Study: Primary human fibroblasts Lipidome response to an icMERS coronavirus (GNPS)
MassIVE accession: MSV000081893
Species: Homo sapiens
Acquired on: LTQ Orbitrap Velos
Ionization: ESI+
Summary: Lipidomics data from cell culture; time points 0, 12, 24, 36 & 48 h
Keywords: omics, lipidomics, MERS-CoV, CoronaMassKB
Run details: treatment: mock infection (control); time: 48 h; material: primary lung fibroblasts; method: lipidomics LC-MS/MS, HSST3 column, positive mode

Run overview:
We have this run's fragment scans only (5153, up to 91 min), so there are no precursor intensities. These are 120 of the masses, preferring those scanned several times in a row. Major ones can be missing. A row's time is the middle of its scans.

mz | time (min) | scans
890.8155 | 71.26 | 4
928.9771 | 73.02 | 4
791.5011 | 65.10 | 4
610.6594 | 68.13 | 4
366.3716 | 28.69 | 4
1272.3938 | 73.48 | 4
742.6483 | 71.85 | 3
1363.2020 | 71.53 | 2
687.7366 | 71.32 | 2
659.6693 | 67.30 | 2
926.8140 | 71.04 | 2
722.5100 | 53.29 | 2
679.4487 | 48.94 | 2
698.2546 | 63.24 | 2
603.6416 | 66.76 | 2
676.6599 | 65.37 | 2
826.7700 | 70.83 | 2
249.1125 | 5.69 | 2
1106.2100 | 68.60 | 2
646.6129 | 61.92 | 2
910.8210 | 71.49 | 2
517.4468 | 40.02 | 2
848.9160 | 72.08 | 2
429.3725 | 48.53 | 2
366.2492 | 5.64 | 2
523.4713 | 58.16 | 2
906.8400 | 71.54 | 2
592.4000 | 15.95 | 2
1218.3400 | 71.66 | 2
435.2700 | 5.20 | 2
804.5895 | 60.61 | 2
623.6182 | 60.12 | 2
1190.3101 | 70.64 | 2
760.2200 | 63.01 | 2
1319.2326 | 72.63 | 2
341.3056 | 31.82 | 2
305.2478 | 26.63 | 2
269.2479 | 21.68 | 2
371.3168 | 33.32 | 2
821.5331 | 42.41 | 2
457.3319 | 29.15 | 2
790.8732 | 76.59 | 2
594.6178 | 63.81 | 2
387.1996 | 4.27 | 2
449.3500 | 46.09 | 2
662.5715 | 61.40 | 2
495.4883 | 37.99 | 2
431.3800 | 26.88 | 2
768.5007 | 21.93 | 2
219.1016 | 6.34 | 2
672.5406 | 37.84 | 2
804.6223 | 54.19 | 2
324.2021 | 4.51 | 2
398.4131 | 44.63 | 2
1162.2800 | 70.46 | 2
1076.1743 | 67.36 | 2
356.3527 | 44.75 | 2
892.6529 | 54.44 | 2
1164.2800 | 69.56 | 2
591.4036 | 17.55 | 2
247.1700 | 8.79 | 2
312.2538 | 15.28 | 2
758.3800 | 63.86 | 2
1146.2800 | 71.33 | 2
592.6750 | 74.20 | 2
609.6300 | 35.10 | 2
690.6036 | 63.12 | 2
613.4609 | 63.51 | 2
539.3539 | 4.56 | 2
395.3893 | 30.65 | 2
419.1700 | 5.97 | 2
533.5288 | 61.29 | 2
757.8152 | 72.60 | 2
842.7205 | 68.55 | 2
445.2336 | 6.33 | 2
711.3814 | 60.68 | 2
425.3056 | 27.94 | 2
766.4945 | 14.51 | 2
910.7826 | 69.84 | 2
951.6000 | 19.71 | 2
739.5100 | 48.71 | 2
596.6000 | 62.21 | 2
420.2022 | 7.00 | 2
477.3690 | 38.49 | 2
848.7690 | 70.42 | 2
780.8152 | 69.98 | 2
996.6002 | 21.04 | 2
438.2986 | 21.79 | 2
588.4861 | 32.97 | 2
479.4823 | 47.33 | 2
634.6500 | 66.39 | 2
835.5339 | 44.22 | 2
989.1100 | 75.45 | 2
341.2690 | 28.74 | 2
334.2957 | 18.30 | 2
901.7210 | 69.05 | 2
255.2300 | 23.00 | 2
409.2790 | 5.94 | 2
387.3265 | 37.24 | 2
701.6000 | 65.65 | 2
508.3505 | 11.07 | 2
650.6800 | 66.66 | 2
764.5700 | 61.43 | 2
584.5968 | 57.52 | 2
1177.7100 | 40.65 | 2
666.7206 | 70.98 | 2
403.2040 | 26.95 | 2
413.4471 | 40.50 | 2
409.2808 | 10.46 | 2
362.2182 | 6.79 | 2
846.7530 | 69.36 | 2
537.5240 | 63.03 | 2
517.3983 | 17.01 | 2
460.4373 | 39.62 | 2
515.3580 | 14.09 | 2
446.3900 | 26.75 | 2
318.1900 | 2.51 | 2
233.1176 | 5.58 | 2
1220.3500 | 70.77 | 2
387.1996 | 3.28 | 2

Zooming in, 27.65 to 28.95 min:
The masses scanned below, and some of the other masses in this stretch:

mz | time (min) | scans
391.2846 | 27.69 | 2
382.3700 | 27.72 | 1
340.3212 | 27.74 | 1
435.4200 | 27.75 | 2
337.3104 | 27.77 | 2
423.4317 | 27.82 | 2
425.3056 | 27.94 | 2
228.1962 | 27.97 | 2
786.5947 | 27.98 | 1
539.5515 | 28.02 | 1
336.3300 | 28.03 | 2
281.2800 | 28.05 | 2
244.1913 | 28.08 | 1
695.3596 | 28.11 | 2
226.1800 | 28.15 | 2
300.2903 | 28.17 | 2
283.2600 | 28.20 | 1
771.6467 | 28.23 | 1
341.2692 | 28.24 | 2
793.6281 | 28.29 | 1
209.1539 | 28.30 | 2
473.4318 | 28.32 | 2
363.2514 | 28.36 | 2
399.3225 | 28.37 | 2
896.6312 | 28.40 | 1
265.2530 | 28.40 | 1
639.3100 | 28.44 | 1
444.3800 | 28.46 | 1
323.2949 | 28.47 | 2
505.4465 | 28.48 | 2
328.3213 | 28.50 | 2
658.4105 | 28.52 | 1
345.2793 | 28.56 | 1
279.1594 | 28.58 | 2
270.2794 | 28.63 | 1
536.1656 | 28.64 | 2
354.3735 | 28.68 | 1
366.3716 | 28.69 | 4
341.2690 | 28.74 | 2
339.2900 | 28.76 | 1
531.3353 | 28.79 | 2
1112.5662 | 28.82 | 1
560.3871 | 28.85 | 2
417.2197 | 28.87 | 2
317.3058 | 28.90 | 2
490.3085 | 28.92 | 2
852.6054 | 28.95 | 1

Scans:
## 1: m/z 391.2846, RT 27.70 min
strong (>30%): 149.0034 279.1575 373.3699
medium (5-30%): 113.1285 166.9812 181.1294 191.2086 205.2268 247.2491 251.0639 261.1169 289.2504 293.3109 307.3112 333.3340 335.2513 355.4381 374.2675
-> Tentative composition C24H39O4+. Much of the strong signal is not assigned to this ion.

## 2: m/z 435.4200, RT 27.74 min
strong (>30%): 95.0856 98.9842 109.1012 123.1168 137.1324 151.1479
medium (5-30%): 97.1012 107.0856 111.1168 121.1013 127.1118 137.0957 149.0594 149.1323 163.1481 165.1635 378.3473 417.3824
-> Small ions: 165.1635 C12H21+, 163.1481 C12H19+, 151.1479 C11H19+, 149.1323 C11H17+, 137.1324 C10H17+, 123.1168 C9H15+, 121.1013 C9H13+, 111.1168 C8H15+, 109.1012 C8H13+, 107.0856 C8H11+, 97.1012 C7H13+, 95.0856 C7H11+.

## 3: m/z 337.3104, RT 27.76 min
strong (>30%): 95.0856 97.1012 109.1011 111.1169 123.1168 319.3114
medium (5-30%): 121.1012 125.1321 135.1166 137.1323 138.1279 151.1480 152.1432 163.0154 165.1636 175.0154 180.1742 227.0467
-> Ion formula C22H41O2+; adduct and structure open. Likely class: Fatty Acyls.
Assigned peaks: 95.0856 C7H11+; 97.1012 C7H13+; 109.1011 C8H13+; 111.1169 C8H15+; 121.1012 C9H13+; 123.1168 C9H15+; 125.1321 C9H17+; 135.1166 C10H15+; 137.1323 C10H17+; 151.1480 C11H19+; 165.1636 C12H21+

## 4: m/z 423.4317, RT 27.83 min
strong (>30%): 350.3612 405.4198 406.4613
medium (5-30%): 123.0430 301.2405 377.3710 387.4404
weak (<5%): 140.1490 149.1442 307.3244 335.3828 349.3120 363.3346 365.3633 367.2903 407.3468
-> Ion formula C27H55N2O+; adduct and structure open. A better scan would help confirm this.

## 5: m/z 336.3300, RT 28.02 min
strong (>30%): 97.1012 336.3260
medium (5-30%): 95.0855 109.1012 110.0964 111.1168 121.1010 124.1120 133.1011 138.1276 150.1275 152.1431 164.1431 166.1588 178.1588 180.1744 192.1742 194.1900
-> Small ions: 133.1011 C10H13+, 124.1120 C8H14N+, 121.1010 C9H13+, 111.1168 C8H15+, 110.0964 C7H12N+, 109.1012 C8H13+, 97.1012 C7H13+, 95.0855 C7H11+.

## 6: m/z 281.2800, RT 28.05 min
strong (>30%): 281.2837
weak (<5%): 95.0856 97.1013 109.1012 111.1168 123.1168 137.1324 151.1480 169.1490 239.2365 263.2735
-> No annotation.

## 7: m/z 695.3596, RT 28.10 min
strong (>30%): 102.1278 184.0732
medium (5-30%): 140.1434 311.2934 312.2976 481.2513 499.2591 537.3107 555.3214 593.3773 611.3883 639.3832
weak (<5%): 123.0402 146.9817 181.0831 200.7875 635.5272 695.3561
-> Small ions: 140.1434 C9H18N+, 102.1278 C6H16N+.

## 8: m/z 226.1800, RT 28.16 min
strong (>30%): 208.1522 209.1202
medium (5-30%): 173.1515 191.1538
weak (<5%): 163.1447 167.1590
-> Ion formula C13H24NO2+; adduct and structure open. A better scan would help confirm this. Much of the strong signal is not assigned to this ion.

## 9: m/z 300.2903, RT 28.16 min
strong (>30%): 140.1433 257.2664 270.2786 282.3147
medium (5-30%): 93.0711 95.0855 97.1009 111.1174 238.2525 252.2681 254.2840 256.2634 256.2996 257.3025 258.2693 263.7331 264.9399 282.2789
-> Tentative composition C18H38NO2+.
Assigned peaks: 93.0711 C7H9+; 95.0855 C7H11+; 97.1009 C7H13+; 111.1174 C8H15+; 140.1433 C9H18N+; 238.2525 C16H32N+; 252.2681 C17H34N+; 254.2840 C17H36N+; 256.2634 C16H34NO+; 256.2996 C17H38N+; 270.2786 C17H36NO+; 282.2789 C18H36NO+

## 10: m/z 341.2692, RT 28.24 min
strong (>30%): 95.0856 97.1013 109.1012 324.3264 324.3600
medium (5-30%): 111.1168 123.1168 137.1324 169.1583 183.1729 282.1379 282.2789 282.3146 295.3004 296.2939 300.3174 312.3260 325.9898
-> Tentative composition C20H37O4+. This ion alone may not settle the call.

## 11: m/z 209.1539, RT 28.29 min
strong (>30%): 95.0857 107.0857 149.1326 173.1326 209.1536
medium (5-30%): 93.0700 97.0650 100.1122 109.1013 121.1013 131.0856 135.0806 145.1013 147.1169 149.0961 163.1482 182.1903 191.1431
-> Likely formula C13H20O2 ([M+H]+, ion C13H21O2+).
Assigned peaks: 93.0700 C7H9+; 95.0857 C7H11+; 97.0650 C6H9O+; 107.0857 C8H11+; 109.1013 C8H13+; 121.1013 C9H13+; 131.0856 C10H11+; 135.0806 C9H11O+; 145.1013 C11H13+; 147.1169 C11H15+; 149.0961 C10H13O+; 149.1326 C11H17+; 163.1482 C12H19+; 173.1326 C13H17+; 191.1431 C13H19O+; 209.1536 C13H21O2+ (precursor)

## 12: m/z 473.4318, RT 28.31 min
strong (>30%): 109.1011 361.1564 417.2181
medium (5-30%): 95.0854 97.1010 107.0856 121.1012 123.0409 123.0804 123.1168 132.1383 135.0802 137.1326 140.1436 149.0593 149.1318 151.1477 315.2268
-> Small ions: 151.1477 C11H19+, 140.1436 C9H18N+, 137.1326 C10H17+, 132.1383 C7H18NO+, 123.1168 C9H15+, 121.1012 C9H13+, 109.1011 C8H13+, 107.0856 C8H11+, 97.1010 C7H13+, 95.0854 C7H11+.

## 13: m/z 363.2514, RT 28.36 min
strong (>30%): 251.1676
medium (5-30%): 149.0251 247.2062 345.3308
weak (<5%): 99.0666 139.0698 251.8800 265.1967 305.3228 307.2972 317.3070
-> Ion formula C20H36NaO4+; adduct and structure open. A better scan would help confirm this.

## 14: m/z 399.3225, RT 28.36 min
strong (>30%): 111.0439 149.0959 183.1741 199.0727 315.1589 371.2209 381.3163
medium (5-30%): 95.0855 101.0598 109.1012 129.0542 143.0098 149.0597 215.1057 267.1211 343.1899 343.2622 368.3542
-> Precursor loses C4H8 to 343.2622. Small ions: 109.1012 C8H13+, 95.0855 C7H11+.

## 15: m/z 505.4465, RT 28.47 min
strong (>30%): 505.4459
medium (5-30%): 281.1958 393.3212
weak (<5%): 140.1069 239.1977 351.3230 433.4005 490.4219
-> Ranked ion formulas (unconfirmed): C29H61O6+ 0.49.

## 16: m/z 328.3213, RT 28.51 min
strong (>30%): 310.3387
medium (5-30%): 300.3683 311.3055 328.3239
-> Ion formula C20H42NO2+; adduct and structure open. Much of the strong signal is not assigned to this ion.

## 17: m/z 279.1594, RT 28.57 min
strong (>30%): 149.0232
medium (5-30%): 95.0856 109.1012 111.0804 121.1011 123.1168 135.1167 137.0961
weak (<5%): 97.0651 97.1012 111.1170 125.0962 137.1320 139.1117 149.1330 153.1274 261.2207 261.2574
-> Likely formula C16H22O4 ([M+H]+, ion C16H23O4+).
Ranked candidates for C16H22O4 [M+H]+: 17% Diisobutyl phthalate, CC(C)COC(=O)c1ccccc1C(=O)OCC(C)C; 12% Dibutyl phthalate, CCCCOC(=O)c1ccccc1C(=O)OCCCC; 11% Octyl hydrogen phthalate, CCCCCCCCOC(=O)c1ccccc1C(=O)O; 10% MEHP, CCCCC(CC)COC(=O)c1ccccc1C(=O)O; 50% other
Assigned peaks: 95.0856 C7H11+; 109.1012 C8H13+; 111.0804 C7H11O+; 121.1011 C9H13+; 123.1168 C9H15+; 135.1167 C10H15+; 137.0961 C9H13O+; 137.1320 C10H17+; 139.1117 C9H15O+; 149.0232 C8H5O3+; 149.1330 C11H17+; 153.1274 C10H17O+

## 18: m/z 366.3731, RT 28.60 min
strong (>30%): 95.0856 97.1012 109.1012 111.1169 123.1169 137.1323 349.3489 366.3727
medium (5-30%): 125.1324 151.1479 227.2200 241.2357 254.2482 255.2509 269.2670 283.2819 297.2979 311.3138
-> A weak lead: FA 24:1 amide, C24H47NO, [M+H]+.
Assigned peaks: 95.0856 C7H11+; 97.1012 C7H13+; 109.1012 C8H13+; 111.1169 C8H15+; 123.1169 C9H15+; 125.1324 C9H17+; 137.1323 C10H17+; 151.1479 C11H19+; 254.2482 C16H32NO+; 349.3489 C24H45O+; 366.3727 C24H48NO+ (precursor)

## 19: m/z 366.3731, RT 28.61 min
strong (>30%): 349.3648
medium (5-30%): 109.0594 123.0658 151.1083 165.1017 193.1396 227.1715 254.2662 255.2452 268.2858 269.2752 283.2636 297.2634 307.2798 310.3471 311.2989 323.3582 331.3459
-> Ion formula C24H48NO+; adduct and structure open. A better scan would help confirm this. Much of the strong signal is not assigned to this ion.

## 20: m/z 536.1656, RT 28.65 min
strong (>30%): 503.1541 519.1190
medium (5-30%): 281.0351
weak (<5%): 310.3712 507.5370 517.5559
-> Reads as siloxane background ion. A better scan would help confirm this.

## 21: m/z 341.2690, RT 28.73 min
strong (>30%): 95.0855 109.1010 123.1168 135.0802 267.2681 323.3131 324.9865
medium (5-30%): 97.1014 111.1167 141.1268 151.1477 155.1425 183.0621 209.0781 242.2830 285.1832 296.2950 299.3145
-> Precursor loses C2H2O3 to 267.2681. Small ions: 151.1477 C11H19+, 123.1168 C9H15+, 111.1167 C8H15+, 109.1010 C8H13+, 97.1014 C7H13+, 95.0855 C7H11+.

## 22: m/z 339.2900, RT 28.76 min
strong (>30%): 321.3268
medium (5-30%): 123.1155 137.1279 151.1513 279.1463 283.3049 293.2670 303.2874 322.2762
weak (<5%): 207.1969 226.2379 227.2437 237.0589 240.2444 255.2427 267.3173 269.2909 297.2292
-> Tentative composition C21H39O3+. A better scan would help confirm this.

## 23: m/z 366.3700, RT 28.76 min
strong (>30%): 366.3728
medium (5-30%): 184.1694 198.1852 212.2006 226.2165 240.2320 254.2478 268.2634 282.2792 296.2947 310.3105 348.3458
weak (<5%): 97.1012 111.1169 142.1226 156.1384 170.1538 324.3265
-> Ion formula C24H48NO+; adduct and structure open. Likely class: Fatty Acyls.
Assigned peaks: 97.1012 C7H13+; 111.1169 C8H15+; 142.1226 C8H16NO+; 156.1384 C9H18NO+; 170.1538 C10H20NO+; 184.1694 C11H22NO+; 198.1852 C12H24NO+; 212.2006 C13H26NO+; 226.2165 C14H28NO+; 240.2320 C15H30NO+; 254.2478 C16H32NO+; 268.2634 C17H34NO+; 282.2792 C18H36NO+; 296.2947 C19H38NO+; 310.3105 C20H40NO+; 324.3265 C21H42NO+; 366.3728 C24H48NO+ (precursor)

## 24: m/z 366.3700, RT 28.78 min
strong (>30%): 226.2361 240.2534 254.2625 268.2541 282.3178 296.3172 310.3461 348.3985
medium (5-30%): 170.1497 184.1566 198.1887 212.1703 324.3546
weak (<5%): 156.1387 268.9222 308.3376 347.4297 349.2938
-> Ion formula C24H48NO+; adduct and structure open. A better scan would help confirm this. Much of the strong signal is not assigned to this ion.

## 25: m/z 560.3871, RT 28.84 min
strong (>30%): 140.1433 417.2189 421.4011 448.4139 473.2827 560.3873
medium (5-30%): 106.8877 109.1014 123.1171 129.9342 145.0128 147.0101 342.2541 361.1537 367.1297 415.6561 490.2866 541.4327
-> Small ions: 140.1433 C9H18N+, 123.1171 C9H15+, 109.1014 C8H13+. Ranked ion formulas (unconfirmed): C33H55NO4P+ 0.12.

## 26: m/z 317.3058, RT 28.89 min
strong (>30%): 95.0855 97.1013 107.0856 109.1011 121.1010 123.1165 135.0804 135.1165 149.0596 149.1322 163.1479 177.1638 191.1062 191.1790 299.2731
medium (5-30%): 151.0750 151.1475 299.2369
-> A weak lead: MG O-16:0, C19H40O3, [M+H]+.
Assigned peaks: 95.0855 C7H11+; 97.1013 C7H13+; 107.0856 C8H11+; 109.1011 C8H13+; 121.1010 C9H13+; 123.1165 C9H15+; 135.1165 C10H15+; 149.1322 C11H17+; 151.1475 C11H19+; 163.1479 C12H19+

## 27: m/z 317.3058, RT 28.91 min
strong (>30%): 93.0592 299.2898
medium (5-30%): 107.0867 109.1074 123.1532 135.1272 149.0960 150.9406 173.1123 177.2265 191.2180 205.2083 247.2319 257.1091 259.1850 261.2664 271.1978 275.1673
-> Tentative composition C19H41O3+. A better scan would help confirm this. Much of the strong signal is not assigned to this ion.

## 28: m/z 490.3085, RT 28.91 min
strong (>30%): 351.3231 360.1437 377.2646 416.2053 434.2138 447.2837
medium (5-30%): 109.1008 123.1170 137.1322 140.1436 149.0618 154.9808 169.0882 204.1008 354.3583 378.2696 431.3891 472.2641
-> Small ions: 140.1436 C9H18N+, 137.1322 C10H17+, 123.1170 C9H15+, 109.1008 C8H13+.

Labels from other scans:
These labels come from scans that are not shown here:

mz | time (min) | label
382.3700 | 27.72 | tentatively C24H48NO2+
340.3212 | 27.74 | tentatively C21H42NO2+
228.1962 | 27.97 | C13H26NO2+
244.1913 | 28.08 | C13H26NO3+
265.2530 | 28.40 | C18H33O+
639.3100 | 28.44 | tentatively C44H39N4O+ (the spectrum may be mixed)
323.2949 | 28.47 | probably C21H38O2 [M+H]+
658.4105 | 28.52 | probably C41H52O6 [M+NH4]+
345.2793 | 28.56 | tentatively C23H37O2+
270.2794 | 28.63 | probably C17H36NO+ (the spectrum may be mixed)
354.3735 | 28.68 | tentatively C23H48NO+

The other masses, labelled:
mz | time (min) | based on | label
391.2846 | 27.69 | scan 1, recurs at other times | tentatively C24H39O4+ (the spectrum may be mixed) (perhaps background, or a peak's tail)
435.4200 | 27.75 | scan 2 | unassigned
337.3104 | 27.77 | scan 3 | C22H41O2+
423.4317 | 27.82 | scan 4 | probably C27H55N2O+
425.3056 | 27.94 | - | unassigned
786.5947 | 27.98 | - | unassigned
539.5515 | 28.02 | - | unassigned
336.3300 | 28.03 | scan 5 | unassigned
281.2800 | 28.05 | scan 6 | unassigned
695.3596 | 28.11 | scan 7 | unassigned
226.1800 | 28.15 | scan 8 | probably C13H24NO2+ (the spectrum may be mixed)
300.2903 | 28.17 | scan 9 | tentatively C18H38NO2+
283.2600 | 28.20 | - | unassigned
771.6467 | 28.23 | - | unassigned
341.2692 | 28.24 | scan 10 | tentatively C20H37O4+
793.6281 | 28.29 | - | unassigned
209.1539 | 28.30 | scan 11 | probably C13H20O2 [M+H]+
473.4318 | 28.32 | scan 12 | unassigned
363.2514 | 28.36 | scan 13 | probably C20H36NaO4+
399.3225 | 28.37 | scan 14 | unassigned
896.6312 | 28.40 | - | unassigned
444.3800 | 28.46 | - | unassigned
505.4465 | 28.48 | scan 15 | unassigned
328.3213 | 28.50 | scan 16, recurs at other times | probably C20H42NO2+ (the spectrum may be mixed) (perhaps background, or a peak's tail)
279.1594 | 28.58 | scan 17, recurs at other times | probably C16H22O4 [M+H]+ (perhaps background, or a peak's tail)
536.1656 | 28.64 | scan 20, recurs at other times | probably a siloxane background ion (perhaps background, or a peak's tail)
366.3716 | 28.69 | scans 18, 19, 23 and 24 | tentatively FA 24:1 amide, C24H47NO [M+H]+, usually a lab contaminant
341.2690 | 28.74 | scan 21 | unassigned
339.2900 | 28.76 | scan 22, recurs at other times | tentatively C21H39O3+ (perhaps background, or a peak's tail)
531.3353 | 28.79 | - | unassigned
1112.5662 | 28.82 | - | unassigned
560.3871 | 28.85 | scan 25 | unassigned
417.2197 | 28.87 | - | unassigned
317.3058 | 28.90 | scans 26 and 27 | tentatively MG O-16:0, C19H40O3 [M+H]+
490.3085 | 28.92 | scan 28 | unassigned
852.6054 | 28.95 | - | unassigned